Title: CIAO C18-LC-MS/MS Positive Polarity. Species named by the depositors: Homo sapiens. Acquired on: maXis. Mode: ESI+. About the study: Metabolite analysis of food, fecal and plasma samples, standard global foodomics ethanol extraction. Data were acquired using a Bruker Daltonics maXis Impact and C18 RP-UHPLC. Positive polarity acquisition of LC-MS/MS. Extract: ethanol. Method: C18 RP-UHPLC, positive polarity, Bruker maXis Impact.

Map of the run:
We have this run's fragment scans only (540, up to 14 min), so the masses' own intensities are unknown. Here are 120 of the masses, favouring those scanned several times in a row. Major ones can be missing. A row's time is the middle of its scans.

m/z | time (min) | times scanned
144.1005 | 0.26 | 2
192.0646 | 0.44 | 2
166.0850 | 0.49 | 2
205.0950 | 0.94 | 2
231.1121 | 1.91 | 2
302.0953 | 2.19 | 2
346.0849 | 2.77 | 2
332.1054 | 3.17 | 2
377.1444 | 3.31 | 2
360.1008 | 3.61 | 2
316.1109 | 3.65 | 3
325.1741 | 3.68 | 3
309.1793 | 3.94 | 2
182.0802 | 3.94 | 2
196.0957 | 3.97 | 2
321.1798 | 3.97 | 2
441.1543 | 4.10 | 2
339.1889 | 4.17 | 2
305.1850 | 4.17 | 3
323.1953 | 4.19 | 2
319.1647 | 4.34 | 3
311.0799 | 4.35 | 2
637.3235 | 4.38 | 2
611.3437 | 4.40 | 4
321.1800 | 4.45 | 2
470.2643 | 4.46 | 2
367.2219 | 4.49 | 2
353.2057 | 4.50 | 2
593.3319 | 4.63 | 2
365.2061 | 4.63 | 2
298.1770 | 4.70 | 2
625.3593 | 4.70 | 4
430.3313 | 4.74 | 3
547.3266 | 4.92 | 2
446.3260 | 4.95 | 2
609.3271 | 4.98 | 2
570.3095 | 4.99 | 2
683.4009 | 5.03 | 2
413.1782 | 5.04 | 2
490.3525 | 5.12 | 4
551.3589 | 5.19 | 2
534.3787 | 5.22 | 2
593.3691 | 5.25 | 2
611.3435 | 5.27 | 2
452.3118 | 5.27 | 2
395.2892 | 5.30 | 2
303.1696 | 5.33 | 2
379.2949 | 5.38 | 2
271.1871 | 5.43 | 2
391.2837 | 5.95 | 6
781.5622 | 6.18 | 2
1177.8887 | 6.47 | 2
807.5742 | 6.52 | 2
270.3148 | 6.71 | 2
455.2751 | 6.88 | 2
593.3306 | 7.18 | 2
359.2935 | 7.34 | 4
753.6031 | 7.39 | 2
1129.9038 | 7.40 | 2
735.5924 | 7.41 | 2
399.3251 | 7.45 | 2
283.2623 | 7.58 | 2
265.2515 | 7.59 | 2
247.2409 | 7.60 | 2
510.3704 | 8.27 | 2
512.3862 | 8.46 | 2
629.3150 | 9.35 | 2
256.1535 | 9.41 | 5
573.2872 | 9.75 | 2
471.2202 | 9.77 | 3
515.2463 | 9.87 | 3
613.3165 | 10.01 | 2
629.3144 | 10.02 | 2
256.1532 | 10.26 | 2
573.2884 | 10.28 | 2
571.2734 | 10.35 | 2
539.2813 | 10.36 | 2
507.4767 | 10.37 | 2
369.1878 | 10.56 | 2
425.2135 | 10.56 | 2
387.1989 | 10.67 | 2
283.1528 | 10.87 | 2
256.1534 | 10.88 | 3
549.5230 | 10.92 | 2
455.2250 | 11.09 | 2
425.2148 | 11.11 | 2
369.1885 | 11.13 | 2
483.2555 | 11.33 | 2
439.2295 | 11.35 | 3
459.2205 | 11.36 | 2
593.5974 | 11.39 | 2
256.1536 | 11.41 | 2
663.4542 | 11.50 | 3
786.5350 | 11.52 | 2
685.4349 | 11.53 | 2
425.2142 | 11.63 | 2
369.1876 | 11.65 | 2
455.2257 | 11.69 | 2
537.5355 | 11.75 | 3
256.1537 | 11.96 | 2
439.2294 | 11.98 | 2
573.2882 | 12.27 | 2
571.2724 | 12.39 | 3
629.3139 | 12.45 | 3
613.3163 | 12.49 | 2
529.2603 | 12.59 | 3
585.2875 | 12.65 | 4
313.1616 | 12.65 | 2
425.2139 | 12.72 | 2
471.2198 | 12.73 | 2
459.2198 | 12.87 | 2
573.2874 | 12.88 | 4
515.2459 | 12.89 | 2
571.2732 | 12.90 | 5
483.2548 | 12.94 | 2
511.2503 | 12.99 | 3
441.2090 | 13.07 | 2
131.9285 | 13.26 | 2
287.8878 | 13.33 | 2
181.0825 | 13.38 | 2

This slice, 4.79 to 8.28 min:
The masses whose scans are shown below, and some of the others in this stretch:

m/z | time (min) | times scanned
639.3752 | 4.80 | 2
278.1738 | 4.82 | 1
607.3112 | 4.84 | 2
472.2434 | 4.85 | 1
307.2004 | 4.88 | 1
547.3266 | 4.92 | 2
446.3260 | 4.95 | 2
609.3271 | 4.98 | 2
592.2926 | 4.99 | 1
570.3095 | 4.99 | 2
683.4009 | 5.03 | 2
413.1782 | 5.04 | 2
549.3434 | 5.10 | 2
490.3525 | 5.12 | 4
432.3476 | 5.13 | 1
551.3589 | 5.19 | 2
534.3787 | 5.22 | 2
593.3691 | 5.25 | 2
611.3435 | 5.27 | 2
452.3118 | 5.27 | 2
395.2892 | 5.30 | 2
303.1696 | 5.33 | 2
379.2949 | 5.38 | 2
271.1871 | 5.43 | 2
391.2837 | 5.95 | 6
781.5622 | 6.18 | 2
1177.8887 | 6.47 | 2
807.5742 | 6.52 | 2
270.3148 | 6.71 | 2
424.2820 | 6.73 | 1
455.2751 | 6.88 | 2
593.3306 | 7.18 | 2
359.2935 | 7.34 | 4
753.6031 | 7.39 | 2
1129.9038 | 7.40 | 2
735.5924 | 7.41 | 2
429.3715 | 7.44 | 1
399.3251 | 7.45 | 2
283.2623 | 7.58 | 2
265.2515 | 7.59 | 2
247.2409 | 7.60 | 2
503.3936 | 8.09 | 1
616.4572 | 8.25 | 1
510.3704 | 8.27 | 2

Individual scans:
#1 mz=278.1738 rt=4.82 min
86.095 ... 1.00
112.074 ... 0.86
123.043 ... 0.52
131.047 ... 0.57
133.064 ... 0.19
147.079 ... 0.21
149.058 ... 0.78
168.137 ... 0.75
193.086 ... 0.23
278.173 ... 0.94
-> Likely O=C(CCCCc1ccc(O)c(O)c1)N1CCCCC1 (C16H23NO3, [M+H]+). (p = 0.75). Class: Piperidines.
Annotated peaks:
  m/z 86.095 C5H12N+
  m/z 112.074 C6H10NO+
  m/z 131.047 C9H7O+
  m/z 133.064 C9H9O+
  m/z 147.079 C10H11O+
  m/z 149.058 C9H9O2+
  m/z 168.137 C10H18NO+
  m/z 193.086 C11H13O3+ (C5H11N lost)
  m/z 278.173 precursor
Candidates for C16H23NO3 [M+H]+, with the chance of each:
  0.75 O=C(CCCCc1ccc(O)c(O)c1)N1CCCCC1
  0.25 none of these

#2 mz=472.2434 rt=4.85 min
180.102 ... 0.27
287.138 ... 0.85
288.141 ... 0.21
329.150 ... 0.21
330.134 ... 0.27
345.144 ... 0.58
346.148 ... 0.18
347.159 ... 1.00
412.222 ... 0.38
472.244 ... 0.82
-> Ion C25H34N3O6+, likely [M+H]+ of C25H33N3O6; structure open. (p = 0.85). Class: Tetrapyrroles and derivatives. This scan alone may not settle the call.
Annotated peaks:
  m/z 180.102 C10H14NO2+
  m/z 287.138 C16H19N2O3+
  m/z 329.150 C23H21O2+
  m/z 345.144 C23H21O3+
  m/z 412.222 C23H30N3O4+ (C2H4O2 lost)
  m/z 472.244 precursor

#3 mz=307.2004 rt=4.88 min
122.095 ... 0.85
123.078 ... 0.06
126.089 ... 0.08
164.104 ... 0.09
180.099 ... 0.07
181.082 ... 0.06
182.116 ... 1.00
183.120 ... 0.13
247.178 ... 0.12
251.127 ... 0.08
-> Best ion formula, uncertain: C17H27N2O3+. (p = 0.51).
Annotated peaks:
  m/z 122.095 C8H12N+
  m/z 126.089 C7H12NO+
  m/z 182.116 C10H16NO2+
  m/z 247.178 C15H23N2O+ (C2H4O2 lost)

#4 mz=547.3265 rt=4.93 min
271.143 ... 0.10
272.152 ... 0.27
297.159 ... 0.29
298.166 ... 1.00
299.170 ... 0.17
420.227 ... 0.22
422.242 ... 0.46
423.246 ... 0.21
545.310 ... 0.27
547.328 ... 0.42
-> Ion C32H43N4O4+, likely [M+H]+ of C32H42N4O4; structure open. This scan alone may not settle the call. (p = 0.72)

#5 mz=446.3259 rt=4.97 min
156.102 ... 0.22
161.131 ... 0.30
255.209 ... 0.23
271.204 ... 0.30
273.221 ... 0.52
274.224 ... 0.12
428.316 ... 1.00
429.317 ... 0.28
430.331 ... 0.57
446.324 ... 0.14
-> Ion formula C27H44NO4+; adduct and structure open.

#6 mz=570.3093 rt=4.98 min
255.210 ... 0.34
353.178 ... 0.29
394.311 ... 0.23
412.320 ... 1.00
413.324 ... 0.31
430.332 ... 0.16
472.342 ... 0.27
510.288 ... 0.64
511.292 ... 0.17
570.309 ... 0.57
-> Ion C29H48NO8S+, likely [M+H]+ of C29H47NO8S; structure open.

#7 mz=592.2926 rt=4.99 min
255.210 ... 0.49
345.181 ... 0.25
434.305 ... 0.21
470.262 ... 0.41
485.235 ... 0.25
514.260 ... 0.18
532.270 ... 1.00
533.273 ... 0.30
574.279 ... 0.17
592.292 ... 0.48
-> Elutes with scan 6, and together they fit one molecule, C29H47NO8S, as [M+H]+ there and [M+Na]+ here. So this ion is probably C29H47NNaO8S+.
Annotated peaks:
  m/z 345.181 C19H30NaO2S+
  m/z 514.260 C29H40NO5S+
  m/z 532.270 C29H42NO6S+
  m/z 574.279 C29H45NNaO7S+ (H2O lost)
  m/z 592.292 precursor

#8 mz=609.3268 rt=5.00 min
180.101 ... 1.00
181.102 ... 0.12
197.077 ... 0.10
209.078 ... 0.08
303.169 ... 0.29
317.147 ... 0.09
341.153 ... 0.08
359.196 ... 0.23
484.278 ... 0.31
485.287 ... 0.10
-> Ion C33H45N4O7+, likely [M+H]+ of C33H44N4O7; structure open. (p = 0.81). Class: Tetrapyrroles and derivatives. This scan alone may not settle the call.
Annotated peaks:
  m/z 180.101 C10H14NO2+
  m/z 317.147 C17H21N2O4+
  m/z 341.153 C24H21O2+
  m/z 359.196 C25H27O2+
Candidates for C33H44N4O7 [M+H]+, with the chance of each:
  0.25 CCC1=C(C)C(Cc2[nH]c(Cc3[nH]c(CC4NC(=O)C(C)=C4CCO)c(C)c3CCC(=O)O)c(CCC(=O)O)c2C)NC1=O
  0.03 CC=C1C(=O)NC(Cc2[nH]c(Cc3[nH]c(=CC4NC(=O)C(C)C4CC)c(=CO)c3CCC(=O)O)c(CCC(=O)O)c2C)C1C
  0.03 CCC1C(=O)NC(Cc2[nH]c(Cc3[nH]c(C=C4NC(=O)C(C)C4CC)c(C)c3CCC(=O)O)c(CCC(=O)O)c2C)C1=CO
  0.69 none of these

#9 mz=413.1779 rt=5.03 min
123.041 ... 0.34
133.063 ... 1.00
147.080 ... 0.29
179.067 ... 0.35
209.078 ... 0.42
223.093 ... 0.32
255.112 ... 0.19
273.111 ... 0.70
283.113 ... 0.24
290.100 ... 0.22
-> Not annotated.

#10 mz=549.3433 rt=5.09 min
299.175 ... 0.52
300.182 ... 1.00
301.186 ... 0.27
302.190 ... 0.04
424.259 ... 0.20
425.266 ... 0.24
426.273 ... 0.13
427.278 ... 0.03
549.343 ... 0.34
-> Ion C32H45N4O4+, likely [M+H]+ of C32H44N4O4; structure open. (p = 0.89). Class: Tetrapyrroles and derivatives. This scan alone may not settle the call.
Annotated peaks:
  m/z 425.266 C27H37O4+
  m/z 549.343 precursor

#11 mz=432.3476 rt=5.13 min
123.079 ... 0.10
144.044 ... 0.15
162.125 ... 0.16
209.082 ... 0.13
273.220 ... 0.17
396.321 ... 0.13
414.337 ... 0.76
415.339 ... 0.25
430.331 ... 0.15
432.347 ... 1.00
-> Ion C27H46NO3+, likely [M+H]+ of C27H45NO3; structure open.

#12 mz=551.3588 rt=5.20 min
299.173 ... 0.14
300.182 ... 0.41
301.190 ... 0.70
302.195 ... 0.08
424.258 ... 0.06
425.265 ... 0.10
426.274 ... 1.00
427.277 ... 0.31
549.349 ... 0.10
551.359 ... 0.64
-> Best ion formula, uncertain: C32H47N4O4+. (p = 0.50).
Annotated peaks:
  m/z 299.173 C18H23N2O2+
  m/z 425.265 C27H37O4+
  m/z 551.359 precursor

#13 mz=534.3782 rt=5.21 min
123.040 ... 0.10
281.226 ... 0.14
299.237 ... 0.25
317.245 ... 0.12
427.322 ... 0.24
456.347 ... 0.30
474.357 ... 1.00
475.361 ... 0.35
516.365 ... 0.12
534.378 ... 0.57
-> Ion C31H52NO6+, likely [M+H]+ of C31H51NO6; structure open. (p = 0.71).
Annotated peaks:
  m/z 281.226 C21H29+
  m/z 299.237 C21H31O+
  m/z 317.245 C21H33O2+
  m/z 456.347 C29H46NO3+ (C2H6O3 lost)
  m/z 474.357 C29H48NO4+ (C2H4O2 lost)
  m/z 516.365 C31H50NO5+ (H2O lost)
  m/z 534.378 precursor

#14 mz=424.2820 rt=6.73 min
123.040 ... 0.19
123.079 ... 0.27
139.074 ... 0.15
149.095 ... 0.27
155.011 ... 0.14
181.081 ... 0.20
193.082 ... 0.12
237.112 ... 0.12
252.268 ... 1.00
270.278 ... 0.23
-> Ion C20H43NO6P+, likely [M+H]+ of C20H42NO6P; structure open. (p = 0.79). Class: Glycerophospholipids. This scan alone may not settle the call.
Annotated peaks:
  m/z 139.074 C8H11O2+
  m/z 149.095 C10H13O+
  m/z 252.268 C17H34N+
  m/z 270.278 C17H36NO+

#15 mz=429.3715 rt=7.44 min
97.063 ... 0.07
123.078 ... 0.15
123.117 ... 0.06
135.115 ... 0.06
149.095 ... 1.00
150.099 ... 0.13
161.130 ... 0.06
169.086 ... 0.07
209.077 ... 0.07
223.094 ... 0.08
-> Best ion formula, uncertain: C29H49O2+. (p = 0.79).
Annotated peaks:
  m/z 97.063 C6H9O+
  m/z 123.117 C9H15+
  m/z 135.115 C10H15+
  m/z 149.095 C10H13O+
  m/z 161.130 C12H17+

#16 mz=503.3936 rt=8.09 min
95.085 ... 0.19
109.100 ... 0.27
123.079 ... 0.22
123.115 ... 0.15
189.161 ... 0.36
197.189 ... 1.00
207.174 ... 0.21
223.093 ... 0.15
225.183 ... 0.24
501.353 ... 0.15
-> Formula candidates: C28H55O7+, score 0.64. The first would be C28H54O7 as [M+H]+. Under C28H55O7+: fragments: 225.183 C14H25O2+, 223.093 C12H15O4+, 207.174 C14H23O+, 197.189 C13H25O+, 189.161 C14H21+, 123.115 C9H15+, 109.100 C8H13+, 95.085 C7H11+.

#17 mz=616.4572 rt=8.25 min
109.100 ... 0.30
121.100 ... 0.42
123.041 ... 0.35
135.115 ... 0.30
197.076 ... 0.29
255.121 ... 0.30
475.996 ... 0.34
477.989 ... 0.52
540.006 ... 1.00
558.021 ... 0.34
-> Low-mass fragments fit 135.115 C10H15+, 109.100 C8H13+.

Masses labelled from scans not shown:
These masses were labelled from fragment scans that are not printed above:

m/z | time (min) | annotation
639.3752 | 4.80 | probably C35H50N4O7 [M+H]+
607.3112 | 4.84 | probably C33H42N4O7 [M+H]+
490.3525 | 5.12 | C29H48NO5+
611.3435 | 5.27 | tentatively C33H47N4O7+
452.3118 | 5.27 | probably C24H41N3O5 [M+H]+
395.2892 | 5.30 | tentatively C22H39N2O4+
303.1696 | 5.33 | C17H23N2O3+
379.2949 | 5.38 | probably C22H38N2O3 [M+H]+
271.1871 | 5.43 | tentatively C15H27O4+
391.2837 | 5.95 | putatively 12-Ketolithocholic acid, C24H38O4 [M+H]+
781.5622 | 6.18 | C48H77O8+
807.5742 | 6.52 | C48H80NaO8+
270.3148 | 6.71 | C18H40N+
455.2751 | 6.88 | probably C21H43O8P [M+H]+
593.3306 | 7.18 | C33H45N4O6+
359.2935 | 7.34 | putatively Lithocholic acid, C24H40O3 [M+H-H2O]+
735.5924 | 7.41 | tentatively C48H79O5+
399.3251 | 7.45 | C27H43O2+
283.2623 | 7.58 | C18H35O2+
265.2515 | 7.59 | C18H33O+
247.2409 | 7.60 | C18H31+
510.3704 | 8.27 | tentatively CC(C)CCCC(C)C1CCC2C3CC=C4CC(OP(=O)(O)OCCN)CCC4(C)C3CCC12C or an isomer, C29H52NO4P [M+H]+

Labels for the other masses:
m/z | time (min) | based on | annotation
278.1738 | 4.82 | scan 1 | likely O=C(CCCCc1ccc(O)c(O)c1)N1CCCCC1, C16H23NO3 [M+H]+
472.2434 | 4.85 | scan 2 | probably C25H33N3O6 [M+H]+
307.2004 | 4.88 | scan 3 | tentatively C17H27N2O3+
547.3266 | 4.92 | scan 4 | probably C32H42N4O4 [M+H]+
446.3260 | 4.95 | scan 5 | probably C27H44NO4+
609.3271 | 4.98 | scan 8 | probably C33H44N4O7 [M+H]+
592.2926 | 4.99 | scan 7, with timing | probably [M+Na]+ of the molecule that gives 570.3095 (C29H47NO8S)
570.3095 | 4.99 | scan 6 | probably C29H47NO8S [M+H]+
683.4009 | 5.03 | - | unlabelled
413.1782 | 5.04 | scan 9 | unlabelled
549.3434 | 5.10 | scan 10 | probably C32H44N4O4 [M+H]+
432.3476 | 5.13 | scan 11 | probably C27H45NO3 [M+H]+
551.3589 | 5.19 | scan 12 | tentatively C32H47N4O4+
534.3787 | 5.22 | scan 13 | probably C31H51NO6 [M+H]+
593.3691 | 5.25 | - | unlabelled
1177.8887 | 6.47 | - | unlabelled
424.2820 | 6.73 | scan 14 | probably C20H42NO6P [M+H]+
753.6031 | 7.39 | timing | probably [2M+H]+ of the molecule that gives 359.2935 (putatively Lithocholic acid)
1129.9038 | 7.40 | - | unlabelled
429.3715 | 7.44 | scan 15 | tentatively C29H49O2+
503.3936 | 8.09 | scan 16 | unlabelled
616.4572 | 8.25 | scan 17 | unlabelled

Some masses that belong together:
- At 4.99 min, 2 masses probably come from one molecule, C29H47NO8S: 570.3095 [M+H]+ and 592.2926 [M+Na]+.
- At 7.34 min, 2 masses probably come from one molecule, putatively Lithocholic acid (C24H40O3): 359.2935 [M+H-H2O]+ and 753.6031 [2M+H]+.